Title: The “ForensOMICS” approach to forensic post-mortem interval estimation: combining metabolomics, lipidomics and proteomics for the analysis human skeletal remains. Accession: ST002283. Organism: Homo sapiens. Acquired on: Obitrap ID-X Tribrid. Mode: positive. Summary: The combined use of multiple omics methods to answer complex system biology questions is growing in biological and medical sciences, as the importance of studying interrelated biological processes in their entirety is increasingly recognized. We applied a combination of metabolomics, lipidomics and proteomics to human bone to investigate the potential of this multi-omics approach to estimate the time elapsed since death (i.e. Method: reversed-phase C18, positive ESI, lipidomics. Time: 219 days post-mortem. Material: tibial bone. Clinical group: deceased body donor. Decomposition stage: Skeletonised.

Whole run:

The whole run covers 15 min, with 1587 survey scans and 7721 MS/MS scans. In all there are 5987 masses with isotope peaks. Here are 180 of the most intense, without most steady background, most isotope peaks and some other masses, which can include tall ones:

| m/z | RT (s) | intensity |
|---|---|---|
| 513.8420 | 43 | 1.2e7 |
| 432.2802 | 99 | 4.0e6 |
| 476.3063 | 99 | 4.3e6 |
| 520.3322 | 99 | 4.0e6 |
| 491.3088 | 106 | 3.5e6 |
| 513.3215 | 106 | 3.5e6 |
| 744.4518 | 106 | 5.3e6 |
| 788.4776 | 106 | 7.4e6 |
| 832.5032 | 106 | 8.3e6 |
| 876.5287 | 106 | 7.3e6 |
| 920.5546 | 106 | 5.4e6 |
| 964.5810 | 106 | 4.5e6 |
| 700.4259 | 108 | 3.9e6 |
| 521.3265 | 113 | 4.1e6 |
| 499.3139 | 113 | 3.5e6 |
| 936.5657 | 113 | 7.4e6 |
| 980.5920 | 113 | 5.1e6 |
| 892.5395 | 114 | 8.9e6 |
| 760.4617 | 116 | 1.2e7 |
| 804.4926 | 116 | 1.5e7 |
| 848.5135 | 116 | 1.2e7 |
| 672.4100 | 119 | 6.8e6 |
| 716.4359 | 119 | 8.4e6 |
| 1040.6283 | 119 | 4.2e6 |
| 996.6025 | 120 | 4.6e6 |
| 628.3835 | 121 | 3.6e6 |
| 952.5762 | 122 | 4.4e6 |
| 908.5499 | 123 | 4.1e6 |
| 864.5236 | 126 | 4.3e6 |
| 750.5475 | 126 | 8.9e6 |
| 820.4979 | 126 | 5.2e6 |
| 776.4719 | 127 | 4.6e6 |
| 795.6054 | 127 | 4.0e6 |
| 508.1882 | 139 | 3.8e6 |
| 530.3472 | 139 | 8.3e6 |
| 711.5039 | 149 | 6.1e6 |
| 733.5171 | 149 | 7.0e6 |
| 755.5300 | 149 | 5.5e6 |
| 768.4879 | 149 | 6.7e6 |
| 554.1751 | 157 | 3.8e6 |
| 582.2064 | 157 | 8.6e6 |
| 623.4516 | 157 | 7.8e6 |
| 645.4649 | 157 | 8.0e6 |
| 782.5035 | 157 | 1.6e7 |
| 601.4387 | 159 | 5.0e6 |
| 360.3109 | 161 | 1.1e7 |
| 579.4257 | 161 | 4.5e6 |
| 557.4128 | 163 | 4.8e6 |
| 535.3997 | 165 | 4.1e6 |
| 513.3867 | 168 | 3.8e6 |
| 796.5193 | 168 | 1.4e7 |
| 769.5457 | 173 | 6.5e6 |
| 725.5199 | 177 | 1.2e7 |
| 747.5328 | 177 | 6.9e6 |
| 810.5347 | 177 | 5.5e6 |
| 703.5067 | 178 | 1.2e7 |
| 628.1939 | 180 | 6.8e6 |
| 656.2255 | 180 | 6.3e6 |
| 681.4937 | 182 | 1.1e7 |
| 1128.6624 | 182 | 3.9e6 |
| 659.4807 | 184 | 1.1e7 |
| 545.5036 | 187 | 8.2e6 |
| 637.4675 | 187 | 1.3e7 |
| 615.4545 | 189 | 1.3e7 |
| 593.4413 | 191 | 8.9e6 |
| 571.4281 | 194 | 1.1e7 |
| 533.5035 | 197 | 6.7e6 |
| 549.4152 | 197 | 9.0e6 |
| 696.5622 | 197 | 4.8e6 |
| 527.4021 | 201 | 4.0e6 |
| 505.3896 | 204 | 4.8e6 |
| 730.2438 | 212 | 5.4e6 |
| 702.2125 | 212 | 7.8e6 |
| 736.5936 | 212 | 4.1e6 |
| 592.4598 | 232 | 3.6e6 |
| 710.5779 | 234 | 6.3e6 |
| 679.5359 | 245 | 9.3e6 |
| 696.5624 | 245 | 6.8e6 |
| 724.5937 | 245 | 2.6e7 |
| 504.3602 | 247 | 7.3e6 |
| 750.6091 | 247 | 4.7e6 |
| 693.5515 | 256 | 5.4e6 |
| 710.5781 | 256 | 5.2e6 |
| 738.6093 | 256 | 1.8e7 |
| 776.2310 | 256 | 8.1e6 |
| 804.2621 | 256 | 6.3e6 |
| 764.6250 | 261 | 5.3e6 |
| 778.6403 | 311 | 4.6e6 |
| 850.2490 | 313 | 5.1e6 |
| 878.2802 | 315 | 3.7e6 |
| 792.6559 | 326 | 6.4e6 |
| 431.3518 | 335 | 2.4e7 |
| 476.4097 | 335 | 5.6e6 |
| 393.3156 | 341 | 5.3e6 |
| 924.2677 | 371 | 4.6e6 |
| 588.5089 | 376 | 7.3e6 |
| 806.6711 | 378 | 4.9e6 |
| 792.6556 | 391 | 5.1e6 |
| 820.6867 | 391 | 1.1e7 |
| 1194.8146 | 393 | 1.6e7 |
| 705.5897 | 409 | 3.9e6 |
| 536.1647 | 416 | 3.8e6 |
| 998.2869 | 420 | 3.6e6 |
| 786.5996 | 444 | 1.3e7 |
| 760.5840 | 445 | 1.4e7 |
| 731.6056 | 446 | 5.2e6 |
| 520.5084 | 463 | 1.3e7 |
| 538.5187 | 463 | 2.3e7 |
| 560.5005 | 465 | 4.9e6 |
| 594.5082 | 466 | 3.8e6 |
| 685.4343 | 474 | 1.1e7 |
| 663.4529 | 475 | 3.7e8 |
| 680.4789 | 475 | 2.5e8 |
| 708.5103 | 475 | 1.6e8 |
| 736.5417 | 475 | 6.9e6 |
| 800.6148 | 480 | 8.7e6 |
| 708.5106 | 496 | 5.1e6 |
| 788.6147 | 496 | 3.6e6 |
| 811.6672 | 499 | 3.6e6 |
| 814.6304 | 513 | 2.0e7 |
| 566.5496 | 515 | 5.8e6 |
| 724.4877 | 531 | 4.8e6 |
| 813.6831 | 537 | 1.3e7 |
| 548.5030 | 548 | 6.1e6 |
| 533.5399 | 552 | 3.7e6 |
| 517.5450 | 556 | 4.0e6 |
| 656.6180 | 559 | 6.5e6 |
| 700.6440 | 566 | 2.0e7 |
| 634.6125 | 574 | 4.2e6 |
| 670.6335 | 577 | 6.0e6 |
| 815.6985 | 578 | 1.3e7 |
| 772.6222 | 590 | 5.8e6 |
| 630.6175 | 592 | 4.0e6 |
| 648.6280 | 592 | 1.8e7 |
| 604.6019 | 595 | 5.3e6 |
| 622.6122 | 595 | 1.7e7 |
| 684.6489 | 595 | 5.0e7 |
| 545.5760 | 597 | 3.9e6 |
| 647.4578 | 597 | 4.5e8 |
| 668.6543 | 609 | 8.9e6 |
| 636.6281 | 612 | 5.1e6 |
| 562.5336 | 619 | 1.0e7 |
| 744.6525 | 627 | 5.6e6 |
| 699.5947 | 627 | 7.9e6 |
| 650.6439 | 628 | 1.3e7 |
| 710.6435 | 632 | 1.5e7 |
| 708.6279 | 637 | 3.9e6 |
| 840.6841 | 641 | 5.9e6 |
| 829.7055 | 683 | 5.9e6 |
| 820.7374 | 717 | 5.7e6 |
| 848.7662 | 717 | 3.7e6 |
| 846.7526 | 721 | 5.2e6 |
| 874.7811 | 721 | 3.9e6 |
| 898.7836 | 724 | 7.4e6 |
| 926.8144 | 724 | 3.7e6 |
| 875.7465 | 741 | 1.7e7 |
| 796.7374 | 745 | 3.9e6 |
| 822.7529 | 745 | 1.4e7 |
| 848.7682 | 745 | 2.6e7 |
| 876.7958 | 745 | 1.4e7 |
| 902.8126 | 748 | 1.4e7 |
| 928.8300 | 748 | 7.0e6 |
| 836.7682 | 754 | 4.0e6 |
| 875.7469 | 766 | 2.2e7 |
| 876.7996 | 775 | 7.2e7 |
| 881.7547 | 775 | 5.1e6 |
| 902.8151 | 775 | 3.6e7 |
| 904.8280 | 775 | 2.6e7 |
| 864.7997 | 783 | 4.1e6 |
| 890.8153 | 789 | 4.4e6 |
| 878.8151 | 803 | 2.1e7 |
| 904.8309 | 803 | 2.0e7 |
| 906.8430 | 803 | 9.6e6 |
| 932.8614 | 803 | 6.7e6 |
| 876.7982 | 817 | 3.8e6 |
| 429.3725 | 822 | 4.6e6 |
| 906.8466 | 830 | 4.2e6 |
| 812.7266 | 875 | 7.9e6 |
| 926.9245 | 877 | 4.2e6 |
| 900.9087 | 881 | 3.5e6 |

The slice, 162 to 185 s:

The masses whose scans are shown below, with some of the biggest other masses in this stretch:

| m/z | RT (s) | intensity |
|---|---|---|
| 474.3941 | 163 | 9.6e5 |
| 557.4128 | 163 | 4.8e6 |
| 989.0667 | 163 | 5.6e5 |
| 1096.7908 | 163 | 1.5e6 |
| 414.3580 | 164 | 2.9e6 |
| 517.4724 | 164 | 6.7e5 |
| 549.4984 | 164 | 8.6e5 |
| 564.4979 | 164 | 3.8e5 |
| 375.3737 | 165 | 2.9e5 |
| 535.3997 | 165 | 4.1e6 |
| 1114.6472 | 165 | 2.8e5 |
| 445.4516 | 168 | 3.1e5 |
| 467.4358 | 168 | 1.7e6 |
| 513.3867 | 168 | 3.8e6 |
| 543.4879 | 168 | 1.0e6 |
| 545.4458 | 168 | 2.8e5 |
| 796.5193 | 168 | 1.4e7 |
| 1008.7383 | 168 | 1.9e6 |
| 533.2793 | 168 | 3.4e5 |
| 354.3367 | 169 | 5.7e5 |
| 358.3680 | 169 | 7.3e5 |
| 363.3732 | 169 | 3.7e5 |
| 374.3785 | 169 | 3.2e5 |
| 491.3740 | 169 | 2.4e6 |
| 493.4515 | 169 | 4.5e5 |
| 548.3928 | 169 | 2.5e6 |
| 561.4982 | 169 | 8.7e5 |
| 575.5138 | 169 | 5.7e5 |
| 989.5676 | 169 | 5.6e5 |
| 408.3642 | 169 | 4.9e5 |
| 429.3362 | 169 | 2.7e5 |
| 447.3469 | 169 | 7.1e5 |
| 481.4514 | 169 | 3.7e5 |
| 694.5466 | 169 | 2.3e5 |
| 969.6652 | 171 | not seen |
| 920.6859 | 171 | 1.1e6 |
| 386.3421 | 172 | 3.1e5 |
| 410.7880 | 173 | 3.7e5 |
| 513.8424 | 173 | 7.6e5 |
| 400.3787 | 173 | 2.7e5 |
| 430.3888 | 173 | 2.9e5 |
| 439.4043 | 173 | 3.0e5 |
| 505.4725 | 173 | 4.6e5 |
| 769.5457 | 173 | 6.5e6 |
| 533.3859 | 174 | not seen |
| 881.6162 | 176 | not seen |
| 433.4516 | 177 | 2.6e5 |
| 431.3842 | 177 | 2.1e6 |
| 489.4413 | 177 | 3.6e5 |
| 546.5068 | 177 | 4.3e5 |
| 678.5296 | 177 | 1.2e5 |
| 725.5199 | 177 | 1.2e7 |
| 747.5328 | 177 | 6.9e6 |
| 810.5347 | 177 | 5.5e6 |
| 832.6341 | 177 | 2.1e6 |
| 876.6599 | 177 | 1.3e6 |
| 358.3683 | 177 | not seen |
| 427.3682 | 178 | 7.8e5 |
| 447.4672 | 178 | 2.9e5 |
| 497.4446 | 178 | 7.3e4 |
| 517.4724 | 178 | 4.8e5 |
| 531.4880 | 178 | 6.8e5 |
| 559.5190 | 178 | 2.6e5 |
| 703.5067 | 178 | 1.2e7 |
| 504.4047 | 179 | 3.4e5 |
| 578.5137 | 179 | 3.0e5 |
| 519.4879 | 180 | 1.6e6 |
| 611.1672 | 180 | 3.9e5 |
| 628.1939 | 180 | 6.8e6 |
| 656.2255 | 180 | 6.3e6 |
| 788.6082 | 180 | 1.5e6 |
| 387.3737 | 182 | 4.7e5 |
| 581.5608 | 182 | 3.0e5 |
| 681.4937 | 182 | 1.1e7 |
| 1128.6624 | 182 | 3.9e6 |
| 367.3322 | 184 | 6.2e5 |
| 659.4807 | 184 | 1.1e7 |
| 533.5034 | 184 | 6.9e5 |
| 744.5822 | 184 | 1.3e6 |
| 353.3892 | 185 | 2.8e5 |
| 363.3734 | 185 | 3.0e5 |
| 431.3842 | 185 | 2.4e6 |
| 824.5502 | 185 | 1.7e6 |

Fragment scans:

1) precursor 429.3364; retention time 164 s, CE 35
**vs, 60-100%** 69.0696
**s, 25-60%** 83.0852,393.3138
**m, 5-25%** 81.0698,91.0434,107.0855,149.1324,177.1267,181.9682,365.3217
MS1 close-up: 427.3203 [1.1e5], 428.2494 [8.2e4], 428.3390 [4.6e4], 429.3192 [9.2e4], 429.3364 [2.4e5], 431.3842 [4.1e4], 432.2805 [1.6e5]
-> Ion formula C28H45O3+; adduct and structure open. This scan alone may not settle the call. (p = 0.92).
Annotated peaks: 69.0696 = C5H9+ | 81.0698 = C6H9+ | 83.0852 = C6H11+ | 107.0855 = C8H11+ | 149.1324 = C11H17+ | 177.1267 = C12H17O+ | 393.3138 = C28H41O+ (loss of 2 H2O)

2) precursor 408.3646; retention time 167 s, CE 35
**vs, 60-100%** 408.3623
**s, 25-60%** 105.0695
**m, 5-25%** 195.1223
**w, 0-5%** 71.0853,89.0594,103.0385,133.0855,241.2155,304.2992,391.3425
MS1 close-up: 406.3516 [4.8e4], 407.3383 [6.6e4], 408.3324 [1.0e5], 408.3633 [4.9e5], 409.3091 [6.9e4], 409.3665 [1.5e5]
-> Low-mass fragments fit 105.0695 C8H9+, 89.0594 C4H9O2+, 71.0853 C5H11+.

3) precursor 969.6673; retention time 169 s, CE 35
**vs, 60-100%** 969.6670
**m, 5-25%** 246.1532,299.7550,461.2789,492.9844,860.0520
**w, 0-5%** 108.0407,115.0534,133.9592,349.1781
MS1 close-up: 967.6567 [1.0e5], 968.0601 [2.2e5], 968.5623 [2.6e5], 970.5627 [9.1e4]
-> Tentative composition C48H98NaO17+. This ion alone may not settle the call.

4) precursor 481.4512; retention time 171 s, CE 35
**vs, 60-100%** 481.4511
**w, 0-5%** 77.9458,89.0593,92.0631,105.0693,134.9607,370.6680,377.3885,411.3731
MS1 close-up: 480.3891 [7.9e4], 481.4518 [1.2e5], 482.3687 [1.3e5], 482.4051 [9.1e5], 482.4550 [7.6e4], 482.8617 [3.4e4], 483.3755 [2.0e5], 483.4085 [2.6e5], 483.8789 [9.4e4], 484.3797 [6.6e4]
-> Low-mass fragments fit 105.0693 C8H9+, 89.0593 C4H9O2+.

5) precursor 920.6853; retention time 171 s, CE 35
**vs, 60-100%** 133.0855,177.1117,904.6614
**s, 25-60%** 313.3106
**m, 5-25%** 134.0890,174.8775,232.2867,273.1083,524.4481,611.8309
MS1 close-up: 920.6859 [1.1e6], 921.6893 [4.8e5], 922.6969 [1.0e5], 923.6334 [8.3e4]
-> Ion formula C46H98NO16+; adduct and structure open. This scan alone may not settle the call.

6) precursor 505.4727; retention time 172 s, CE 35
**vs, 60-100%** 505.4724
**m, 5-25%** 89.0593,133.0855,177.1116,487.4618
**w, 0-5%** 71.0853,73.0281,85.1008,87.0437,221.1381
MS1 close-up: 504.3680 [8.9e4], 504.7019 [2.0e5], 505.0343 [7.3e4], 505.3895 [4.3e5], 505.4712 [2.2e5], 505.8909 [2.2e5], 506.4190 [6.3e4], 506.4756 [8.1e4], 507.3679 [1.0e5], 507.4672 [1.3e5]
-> Losses from the precursor: H2O to 487.4618. Low-mass fragments fit 89.0593 C4H9O2+, 87.0437 C4H7O2+, 85.1008 C6H13+, 73.0281 C3H5O2+, 71.0853 C5H11+. The spectrum may be mixed.

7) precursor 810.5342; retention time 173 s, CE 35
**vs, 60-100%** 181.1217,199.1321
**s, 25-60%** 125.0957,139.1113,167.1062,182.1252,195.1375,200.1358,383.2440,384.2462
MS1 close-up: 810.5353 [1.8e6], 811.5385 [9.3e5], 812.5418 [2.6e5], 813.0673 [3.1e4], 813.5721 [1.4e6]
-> Ion formula C44H76NO12+; adduct and structure open. (p = 0.99).
Annotated peaks: 125.0957 = C8H13O+ | 139.1113 = C9H15O+ | 167.1062 = C10H15O2+ | 181.1217 = C11H17O2+ | 195.1375 = C12H19O2+ | 199.1321 = C11H19O3+ | 383.2440 = C24H33NO3+•

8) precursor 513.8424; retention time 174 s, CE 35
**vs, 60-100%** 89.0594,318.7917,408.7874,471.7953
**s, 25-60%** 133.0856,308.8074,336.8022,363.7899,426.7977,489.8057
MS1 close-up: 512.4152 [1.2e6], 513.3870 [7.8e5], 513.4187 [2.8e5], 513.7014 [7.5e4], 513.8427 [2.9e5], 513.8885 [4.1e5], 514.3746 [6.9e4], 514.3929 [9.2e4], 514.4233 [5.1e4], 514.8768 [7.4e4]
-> Likely inorganic or metal-containing ion. (p = 0.65) The spectrum may be mixed.

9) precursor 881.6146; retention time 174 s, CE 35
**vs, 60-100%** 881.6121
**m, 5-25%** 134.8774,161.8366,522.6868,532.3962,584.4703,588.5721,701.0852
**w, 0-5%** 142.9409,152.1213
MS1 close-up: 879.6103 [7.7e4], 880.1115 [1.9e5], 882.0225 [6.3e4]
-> Tentative composition C44H90NaO15+. This ion alone may not settle the call.

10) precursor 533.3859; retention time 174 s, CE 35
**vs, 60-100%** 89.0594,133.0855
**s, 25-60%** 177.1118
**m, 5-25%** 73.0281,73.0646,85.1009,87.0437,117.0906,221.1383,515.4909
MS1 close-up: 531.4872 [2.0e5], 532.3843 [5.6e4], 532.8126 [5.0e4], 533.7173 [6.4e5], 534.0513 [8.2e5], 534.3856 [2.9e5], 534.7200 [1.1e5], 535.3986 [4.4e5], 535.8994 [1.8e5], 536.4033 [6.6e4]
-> Candidate ion formulas, none certain: C29H57O6S+ 0.88. If right, neutral C29H56O6S, [M+H]+. If C29H57O6S+: fragments: 117.0906 C6H13O2+, 87.0437 C4H7O2+, 85.1009 C6H13+, 73.0646 C4H9O+, 73.0281 C3H5O2+.

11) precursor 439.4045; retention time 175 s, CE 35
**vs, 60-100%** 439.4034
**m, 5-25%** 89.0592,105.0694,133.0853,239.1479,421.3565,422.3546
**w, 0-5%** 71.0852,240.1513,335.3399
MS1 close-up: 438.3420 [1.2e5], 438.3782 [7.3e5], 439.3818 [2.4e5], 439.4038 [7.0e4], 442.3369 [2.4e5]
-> Low-mass fragments fit 105.0694 C8H9+, 89.0592 C4H9O2+, 71.0852 C5H11+. The spectrum may be mixed.

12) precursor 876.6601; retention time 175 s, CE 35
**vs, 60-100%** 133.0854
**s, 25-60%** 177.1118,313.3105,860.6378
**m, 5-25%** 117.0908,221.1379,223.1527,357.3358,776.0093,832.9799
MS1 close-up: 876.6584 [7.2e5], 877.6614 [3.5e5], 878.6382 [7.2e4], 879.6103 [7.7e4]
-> [M+NH4]+ of C44H90O15; a weak lead is CCCCCCCCCCCCCCCCOCCOCCOCCOCCOCCOCCOCCOCCOCCOCCOCCOCCOCCOCCO or something close to it. (p = 0.53).
Annotated peaks: 117.0908 = C6H13O2+ | 177.1118 = C8H17O4+ | 221.1379 = C10H21O5+ | 223.1527 = C10H23O5+ | 313.3105 = C20H41O2+ | 357.3358 = C22H45O3+

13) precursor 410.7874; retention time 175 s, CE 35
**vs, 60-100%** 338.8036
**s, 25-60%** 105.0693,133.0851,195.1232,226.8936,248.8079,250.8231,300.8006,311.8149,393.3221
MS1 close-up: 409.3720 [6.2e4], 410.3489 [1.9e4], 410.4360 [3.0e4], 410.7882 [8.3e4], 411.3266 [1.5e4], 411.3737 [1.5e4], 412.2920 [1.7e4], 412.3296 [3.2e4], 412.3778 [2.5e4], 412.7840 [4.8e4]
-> Likely inorganic or metal-containing ion. (p = 0.65)

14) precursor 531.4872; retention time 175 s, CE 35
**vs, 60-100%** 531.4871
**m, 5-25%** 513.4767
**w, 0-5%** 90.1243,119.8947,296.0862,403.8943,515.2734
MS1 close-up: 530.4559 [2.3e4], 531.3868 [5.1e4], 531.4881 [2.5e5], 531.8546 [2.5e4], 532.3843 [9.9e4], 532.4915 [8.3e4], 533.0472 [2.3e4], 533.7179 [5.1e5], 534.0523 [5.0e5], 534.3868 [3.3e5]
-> Tentative composition C34H63N2O2+. (p = 0.71).
Annotated peaks: 513.4767 = C34H61N2O+ (loss of H2O) | 531.4871 = C34H63N2O2+ (precursor)

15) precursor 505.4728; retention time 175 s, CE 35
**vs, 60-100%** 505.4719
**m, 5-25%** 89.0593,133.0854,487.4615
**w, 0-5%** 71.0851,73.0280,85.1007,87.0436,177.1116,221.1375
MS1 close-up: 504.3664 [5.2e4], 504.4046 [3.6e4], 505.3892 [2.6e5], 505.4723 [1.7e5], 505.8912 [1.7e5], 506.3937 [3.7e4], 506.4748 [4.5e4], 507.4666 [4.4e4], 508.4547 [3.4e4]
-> Losses from the precursor: H2O to 487.4615. Low-mass fragments fit 89.0593 C4H9O2+, 87.0436 C4H7O2+, 85.1007 C6H13+, 73.0280 C3H5O2+, 71.0851 C5H11+. The spectrum may be mixed.

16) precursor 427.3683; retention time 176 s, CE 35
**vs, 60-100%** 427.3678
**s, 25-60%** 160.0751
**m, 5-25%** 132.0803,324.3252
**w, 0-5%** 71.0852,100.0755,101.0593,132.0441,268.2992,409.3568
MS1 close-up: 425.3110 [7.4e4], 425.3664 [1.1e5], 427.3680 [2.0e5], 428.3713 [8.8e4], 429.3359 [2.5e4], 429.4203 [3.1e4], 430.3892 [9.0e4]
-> [M+H]+ of C28H46N2O; a weak lead is CCCCCCCCC=CCCCCCCCCNCCc1c[nH]c2ccc(O)cc12 or something close to it. (p = 0.54).
Annotated peaks: 71.0852 = C5H11+ | 100.0755 = C5H10NO+ | 132.0441 = C8H6NO+ | 132.0803 = C9H10N+ | 160.0751 = C10H10NO+ | 268.2992 = C18H38N+ | 324.3252 = C21H42NO+ | 409.3568 = C28H45N2+ (loss of H2O) | 427.3678 = C28H47N2O+ (precursor)

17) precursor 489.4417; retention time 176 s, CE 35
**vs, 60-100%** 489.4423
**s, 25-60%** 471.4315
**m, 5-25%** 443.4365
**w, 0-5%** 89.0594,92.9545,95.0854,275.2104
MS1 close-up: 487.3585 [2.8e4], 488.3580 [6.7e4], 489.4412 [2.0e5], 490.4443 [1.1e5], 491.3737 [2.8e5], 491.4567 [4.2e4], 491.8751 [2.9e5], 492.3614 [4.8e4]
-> Tentative composition C31H57N2O2+. This scan alone may not settle the call.

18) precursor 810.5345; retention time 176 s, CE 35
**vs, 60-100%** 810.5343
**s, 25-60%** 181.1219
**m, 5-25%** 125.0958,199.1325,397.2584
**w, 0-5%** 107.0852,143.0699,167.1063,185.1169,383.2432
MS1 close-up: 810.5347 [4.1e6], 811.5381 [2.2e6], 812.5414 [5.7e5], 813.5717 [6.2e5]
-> [M+NH4]+ of C44H72O12; a weak lead is CCC1CC2CCC(O2)C(C)C(=O)OC(C(C)C)CC2CCC(O2)C(C)C(=O)OC(CC)CC2CCC(O2)C(C)C(=O)OC(C)CC2CCC(O2)C(C)C(=O)O1 or something close to it. (p = 0.53).
Annotated peaks: 107.0852 = C8H11+ | 125.0958 = C8H13O+ | 143.0699 = C7H11O3+ | 167.1063 = C10H15O2+ | 181.1219 = C11H17O2+ | 185.1169 = C10H17O3+ | 199.1325 = C11H19O3+ | 383.2432 = C21H35O6+ | 397.2584 = C22H37O6+ | 810.5343 = C44H76NO12+ (precursor)

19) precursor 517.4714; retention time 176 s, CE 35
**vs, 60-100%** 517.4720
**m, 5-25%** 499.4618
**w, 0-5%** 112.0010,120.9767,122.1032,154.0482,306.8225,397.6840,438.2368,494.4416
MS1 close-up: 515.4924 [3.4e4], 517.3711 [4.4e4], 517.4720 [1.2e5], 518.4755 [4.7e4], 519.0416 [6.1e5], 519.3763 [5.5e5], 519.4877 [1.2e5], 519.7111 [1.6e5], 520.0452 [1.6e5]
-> Losses from the precursor: H2O to 499.4618. Candidate ion formulas, none certain: C33H61N2O2+ 0.89; C31H66O3P+ 0.11. If right, neutral C33H60N2O2, [M+H]+.

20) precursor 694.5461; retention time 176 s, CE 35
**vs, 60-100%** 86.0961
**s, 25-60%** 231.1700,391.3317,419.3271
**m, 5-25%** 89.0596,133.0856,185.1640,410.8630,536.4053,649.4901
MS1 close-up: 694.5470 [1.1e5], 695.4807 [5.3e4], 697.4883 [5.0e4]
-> Low-mass fragments fit 89.0596 C4H9O2+, 86.0961 C5H12N+.

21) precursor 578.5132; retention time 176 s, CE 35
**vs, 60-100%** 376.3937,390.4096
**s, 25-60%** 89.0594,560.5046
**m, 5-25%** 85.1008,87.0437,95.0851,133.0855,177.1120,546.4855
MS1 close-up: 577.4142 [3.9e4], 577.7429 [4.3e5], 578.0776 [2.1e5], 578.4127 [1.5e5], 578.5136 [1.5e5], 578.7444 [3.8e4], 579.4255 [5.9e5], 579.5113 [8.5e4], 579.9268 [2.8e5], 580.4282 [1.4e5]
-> Tentative composition C36H68NO4+. (p = 0.82) The spectrum may be mixed.
Annotated peaks: 85.1008 = C6H13+ | 87.0437 = C4H7O2+ | 95.0851 = C7H11+ | 376.3937 = C26H50N+ | 390.4096 = C27H52N+ | 546.4855 = C35H64NO3+ (loss of CH4O)

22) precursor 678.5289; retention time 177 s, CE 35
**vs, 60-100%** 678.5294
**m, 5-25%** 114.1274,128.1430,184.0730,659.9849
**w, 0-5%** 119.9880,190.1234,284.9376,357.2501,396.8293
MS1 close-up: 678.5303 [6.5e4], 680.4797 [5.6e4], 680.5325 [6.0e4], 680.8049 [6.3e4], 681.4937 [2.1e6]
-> Low-mass fragments fit 128.1430 C8H18N+, 114.1274 C7H16N+.

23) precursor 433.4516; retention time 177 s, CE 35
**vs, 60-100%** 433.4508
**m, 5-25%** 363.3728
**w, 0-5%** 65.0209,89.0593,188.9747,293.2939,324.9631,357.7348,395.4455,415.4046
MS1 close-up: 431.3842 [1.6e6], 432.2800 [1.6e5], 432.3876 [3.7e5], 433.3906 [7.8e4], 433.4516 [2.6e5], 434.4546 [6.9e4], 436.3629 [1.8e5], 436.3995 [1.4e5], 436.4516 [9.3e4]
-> Tentative composition C29H57N2+. This scan alone may not settle the call.

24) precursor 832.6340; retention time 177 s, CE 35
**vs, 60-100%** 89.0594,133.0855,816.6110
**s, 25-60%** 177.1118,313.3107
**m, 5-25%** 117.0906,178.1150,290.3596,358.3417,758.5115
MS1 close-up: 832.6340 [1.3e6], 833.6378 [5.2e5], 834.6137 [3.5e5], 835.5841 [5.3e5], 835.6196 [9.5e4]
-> [M+NH4]+ of C42H86O14; a weak lead is CCCCCCCCCCCCCCCCOCCOCCOCCOCCOCCOCCOCCOCCOCCOCCOCCOCCOCCO or something close to it.

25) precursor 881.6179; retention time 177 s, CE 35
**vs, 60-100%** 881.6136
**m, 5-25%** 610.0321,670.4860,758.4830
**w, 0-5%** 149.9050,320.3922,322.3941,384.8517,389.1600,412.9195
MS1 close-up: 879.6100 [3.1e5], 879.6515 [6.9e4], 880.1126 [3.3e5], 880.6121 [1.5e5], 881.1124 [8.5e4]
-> Tentative composition C44H90NaO15+. This ion alone may not settle the call.

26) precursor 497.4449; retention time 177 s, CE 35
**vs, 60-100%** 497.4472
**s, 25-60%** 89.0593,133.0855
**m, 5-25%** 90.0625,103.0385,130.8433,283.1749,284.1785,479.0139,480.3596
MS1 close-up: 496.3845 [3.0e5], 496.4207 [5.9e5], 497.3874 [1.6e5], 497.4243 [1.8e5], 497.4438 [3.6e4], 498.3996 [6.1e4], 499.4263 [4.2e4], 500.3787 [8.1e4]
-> Low-mass fragments fit 103.0385 C4H7O3+, 89.0593 C4H9O2+. The spectrum may be mixed.

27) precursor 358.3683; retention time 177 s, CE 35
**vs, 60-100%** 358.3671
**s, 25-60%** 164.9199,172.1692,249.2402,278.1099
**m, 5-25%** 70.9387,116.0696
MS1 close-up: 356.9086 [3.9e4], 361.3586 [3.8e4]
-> Tentative composition C22H48NO2+. This scan alone may not settle the call.

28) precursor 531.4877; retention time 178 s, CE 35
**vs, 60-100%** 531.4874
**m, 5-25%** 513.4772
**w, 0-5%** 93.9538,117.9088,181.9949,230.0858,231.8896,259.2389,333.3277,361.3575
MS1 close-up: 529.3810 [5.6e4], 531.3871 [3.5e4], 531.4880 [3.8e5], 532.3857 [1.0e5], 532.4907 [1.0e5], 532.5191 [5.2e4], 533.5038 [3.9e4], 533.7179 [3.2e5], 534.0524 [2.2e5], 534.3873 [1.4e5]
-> Tentative composition C34H63N2O2+. This scan alone may not settle the call. (p = 0.69).
Annotated peaks: 361.3575 = C24H45N2+ | 513.4772 = C34H61N2O+ (loss of H2O) | 531.4874 = C34H63N2O2+ (precursor)

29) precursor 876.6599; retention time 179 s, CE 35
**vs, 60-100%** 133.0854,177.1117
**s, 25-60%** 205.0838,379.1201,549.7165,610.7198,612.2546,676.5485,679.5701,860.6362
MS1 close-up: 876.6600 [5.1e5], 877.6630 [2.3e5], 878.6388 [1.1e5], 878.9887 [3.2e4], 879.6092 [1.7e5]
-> Ion formula C44H94NO15+; adduct and structure open. This scan alone may not settle the call.

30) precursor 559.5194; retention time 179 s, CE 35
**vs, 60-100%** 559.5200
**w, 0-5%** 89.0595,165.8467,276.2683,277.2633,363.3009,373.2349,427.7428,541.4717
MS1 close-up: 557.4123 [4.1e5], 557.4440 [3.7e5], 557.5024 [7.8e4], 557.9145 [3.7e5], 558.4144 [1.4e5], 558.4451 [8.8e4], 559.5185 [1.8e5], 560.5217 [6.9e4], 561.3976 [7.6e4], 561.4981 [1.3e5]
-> Tentative composition C36H67N2O2+. This scan alone may not settle the call. (p = 0.69).
Annotated peaks: 276.2683 = C19H34N+ | 277.2633 = C18H33N2+ | 363.3009 = C22H39N2O2+ | 559.5200 = C36H67N2O2+ (precursor)

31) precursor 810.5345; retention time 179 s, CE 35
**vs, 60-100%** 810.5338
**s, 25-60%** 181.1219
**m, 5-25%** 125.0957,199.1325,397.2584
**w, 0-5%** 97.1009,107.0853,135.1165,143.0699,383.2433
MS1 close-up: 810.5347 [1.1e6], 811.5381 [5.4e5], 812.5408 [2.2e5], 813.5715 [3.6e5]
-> [M+NH4]+ of C44H72O12; a weak lead is CCC1CC2CCC(O2)C(C)C(=O)OC(C(C)C)CC2CCC(O2)C(C)C(=O)OC(CC)CC2CCC(O2)C(C)C(=O)OC(C)CC2CCC(O2)C(C)C(=O)O1 or something close to it. (p = 0.53).
Annotated peaks: 97.1009 = C7H13+ | 107.0853 = C8H11+ | 125.0957 = C8H13O+ | 135.1165 = C10H15+ | 143.0699 = C7H11O3+ | 181.1219 = C11H17O2+ | 199.1325 = C11H19O3+ | 397.2584 = C22H37O6+ | 810.5338 = C44H76NO12+ (precursor)

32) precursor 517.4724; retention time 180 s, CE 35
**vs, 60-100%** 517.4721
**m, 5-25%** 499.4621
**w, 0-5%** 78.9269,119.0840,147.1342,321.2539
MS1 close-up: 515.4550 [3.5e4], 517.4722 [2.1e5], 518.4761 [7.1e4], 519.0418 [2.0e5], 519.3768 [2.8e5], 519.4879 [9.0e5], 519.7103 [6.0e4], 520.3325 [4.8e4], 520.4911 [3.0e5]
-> Ion C33H61N2O2+; neutral C33H60N2O2, RDBE 5; structure open.
Annotated peaks: 321.2539 = C19H33N2O2+ | 499.4621 = C33H59N2O+ (loss of H2O) | 517.4721 = C33H61N2O2+ (precursor)

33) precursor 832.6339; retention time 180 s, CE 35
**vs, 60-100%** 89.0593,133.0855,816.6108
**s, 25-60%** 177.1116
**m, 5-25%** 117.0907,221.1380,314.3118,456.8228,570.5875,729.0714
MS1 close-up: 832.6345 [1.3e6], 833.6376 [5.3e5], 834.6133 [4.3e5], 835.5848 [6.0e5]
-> [M+NH4]+ of C42H86O14; a weak lead is CCCCCCCCCCCCCCCCOCCOCCOCCOCCOCCOCCOCCOCCOCCOCCOCCOCCOCCO or something close to it. (p = 0.52).
Annotated peaks: 89.0593 = C4H9O2+ | 117.0907 = C6H13O2+ | 177.1116 = C8H17O4+ | 221.1380 = C10H21O5+

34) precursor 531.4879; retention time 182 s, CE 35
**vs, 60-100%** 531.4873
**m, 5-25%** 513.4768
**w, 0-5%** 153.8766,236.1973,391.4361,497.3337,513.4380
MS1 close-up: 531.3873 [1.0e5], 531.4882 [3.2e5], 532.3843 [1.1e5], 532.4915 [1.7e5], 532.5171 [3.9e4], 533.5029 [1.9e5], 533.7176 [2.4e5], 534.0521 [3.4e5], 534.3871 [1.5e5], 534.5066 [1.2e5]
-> Tentative composition C34H63N2O2+. (p = 0.71).
Annotated peaks: 513.4768 = C34H61N2O+ (loss of H2O) | 531.4873 = C34H63N2O2+ (precursor)
Structure candidates for C34H62N2O2 [M+H]+, most likely first: 11% CCCCCCCCCCCCCCCCCCN1C(=O)C2(CCCCC2C)NC2(CCCCC2C)C1=O | 89% not listed

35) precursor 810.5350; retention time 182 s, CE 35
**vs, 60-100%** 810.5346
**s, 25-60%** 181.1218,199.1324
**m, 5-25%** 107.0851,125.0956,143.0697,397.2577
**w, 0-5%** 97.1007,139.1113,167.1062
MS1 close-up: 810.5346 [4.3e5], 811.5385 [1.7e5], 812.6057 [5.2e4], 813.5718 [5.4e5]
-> [M+NH4]+ of C44H72O12; a weak lead is CCC1CC2CCC(O2)C(C)C(=O)OC(C(C)C)CC2CCC(O2)C(C)C(=O)OC(CC)CC2CCC(O2)C(C)C(=O)OC(C)CC2CCC(O2)C(C)C(=O)O1 or something close to it. (p = 0.53).
Annotated peaks: 97.1007 = C7H13+ | 107.0851 = C8H11+ | 125.0956 = C8H13O+ | 139.1113 = C9H15O+ | 143.0697 = C7H11O3+ | 167.1062 = C10H15O2+ | 181.1218 = C11H17O2+ | 199.1324 = C11H19O3+ | 397.2577 = C22H37O6+ | 810.5346 = C44H76NO12+ (precursor)

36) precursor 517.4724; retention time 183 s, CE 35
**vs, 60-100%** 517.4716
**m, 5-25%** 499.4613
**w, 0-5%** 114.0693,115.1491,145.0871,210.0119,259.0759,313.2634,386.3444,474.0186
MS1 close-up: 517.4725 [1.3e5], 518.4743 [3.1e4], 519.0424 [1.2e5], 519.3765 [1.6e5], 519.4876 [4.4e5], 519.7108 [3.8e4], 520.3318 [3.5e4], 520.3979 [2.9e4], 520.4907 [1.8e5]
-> Losses from the precursor: H2O to 499.4613. Candidate ion formulas, none certain: C33H61N2O2+ 0.78; C31H66O3P+ 0.12. If right, neutral C33H60N2O2, [M+H]+.

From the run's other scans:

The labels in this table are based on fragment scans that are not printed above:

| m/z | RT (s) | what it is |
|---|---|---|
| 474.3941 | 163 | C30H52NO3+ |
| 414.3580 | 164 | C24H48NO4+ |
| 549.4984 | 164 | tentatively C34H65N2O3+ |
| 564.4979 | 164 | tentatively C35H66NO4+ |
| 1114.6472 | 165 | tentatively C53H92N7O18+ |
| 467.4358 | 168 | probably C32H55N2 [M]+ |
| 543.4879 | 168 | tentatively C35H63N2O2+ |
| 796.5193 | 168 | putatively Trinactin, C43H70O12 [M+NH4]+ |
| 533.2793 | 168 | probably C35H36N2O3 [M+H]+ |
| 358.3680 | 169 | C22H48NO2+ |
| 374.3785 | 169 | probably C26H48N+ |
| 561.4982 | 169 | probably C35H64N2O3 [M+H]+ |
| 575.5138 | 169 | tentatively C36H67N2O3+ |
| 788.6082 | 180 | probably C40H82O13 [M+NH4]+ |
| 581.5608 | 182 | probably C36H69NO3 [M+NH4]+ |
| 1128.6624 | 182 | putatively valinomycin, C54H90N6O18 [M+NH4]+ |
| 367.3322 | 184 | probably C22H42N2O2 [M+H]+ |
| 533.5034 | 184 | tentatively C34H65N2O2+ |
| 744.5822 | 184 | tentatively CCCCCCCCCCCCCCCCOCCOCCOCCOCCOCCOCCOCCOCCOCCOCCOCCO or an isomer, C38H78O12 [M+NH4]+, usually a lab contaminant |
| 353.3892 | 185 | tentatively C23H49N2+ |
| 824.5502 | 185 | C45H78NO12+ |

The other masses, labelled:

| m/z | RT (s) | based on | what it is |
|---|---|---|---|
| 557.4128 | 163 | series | probably an ethoxylated polymer, one of a series 44.026 Da apart in neutral mass |
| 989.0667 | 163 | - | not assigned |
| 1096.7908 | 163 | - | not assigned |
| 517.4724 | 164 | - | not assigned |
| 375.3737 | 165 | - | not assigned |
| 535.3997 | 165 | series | probably an ethoxylated polymer, one of a series 44.026 Da apart in neutral mass |
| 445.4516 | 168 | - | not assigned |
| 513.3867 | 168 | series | probably an ethoxylated polymer, one of a series 44.026 Da apart in neutral mass |
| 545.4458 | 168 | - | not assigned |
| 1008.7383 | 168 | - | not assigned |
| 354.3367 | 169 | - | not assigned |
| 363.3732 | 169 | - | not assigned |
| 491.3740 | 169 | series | probably an ethoxylated polymer, one of a series 44.026 Da apart in neutral mass |
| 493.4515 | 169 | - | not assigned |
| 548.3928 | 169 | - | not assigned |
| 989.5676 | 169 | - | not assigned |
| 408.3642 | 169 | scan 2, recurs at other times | not assigned (perhaps background, or a peak's tail) |
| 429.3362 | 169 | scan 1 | probably C28H45O3+ |
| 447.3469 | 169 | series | probably an ethoxylated polymer, one of a series 44.026 Da apart in neutral mass |
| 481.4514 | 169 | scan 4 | not assigned |
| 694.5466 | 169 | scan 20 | not assigned |
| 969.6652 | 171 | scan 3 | tentatively C48H98NaO17+ (not in the survey scan, so doubtful) |
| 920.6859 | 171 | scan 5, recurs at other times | probably C46H98NO16+ (perhaps background, or a peak's tail) |
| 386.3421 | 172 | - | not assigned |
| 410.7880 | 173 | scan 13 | probably an inorganic or metal-containing ion |
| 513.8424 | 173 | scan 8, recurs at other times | probably an inorganic or metal-containing ion (perhaps background, or a peak's tail) |
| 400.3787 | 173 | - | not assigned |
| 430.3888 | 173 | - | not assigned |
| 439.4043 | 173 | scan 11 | not assigned |
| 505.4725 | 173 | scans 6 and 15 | not assigned |
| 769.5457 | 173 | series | probably an ethoxylated polymer, one of a series 44.026 Da apart in neutral mass |
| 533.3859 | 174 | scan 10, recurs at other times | not assigned (perhaps background, or a peak's tail) |
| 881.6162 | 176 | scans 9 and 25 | tentatively C44H90NaO15+ (not in the survey scan, so doubtful) |
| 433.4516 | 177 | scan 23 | tentatively C29H57N2+ |
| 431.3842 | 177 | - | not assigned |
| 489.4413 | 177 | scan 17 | tentatively C31H57N2O2+ |
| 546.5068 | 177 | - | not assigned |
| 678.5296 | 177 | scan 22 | not assigned |
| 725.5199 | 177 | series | probably an ethoxylated polymer, one of a series 44.026 Da apart in neutral mass |
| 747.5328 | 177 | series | probably an ethoxylated polymer, one of a series 44.026 Da apart in neutral mass |
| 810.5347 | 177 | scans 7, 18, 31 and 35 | tentatively CCC1CC2CCC(O2)C(C)C(=O)OC(C(C)C)CC2CCC(O2)C(C)C(=O)OC(CC)CC2CCC(O2)C(C)C(=O)OC(C)CC2CCC(O2)C(C)C(=O)O1 or an isomer, C44H72O12 [M+NH4]+ |
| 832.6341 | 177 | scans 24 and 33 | tentatively CCCCCCCCCCCCCCCCOCCOCCOCCOCCOCCOCCOCCOCCOCCOCCOCCOCCOCCO or an isomer, C42H86O14 [M+NH4]+, usually a lab contaminant |
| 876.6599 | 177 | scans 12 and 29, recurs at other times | tentatively CCCCCCCCCCCCCCCCOCCOCCOCCOCCOCCOCCOCCOCCOCCOCCOCCOCCOCCOCCO or an isomer, C44H90O15 [M+NH4]+, usually a lab contaminant (perhaps background, or a peak's tail) |
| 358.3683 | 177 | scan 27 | tentatively C22H48NO2+ (not in the survey scan, so doubtful) |
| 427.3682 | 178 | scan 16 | tentatively CCCCCCCCC=CCCCCCCCCNCCc1c[nH]c2ccc(O)cc12 or an isomer, C28H46N2O [M+H]+ |
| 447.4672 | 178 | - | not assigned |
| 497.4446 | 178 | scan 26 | not assigned |
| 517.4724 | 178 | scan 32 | C33H61N2O2+ |
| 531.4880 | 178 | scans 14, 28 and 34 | tentatively C34H63N2O2+ |
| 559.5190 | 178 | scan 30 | tentatively C36H67N2O2+ |
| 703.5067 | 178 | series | probably an ethoxylated polymer, one of a series 44.026 Da apart in neutral mass |
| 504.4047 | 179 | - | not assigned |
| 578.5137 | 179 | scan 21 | tentatively C36H68NO4+ (the spectrum may be mixed) |
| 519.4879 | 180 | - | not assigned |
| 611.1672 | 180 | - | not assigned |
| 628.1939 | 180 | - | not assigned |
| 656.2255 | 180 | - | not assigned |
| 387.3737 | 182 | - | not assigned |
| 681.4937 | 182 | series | probably an ethoxylated polymer, one of a series 44.026 Da apart in neutral mass |
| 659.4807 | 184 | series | probably an ethoxylated polymer, one of a series 44.026 Da apart in neutral mass |
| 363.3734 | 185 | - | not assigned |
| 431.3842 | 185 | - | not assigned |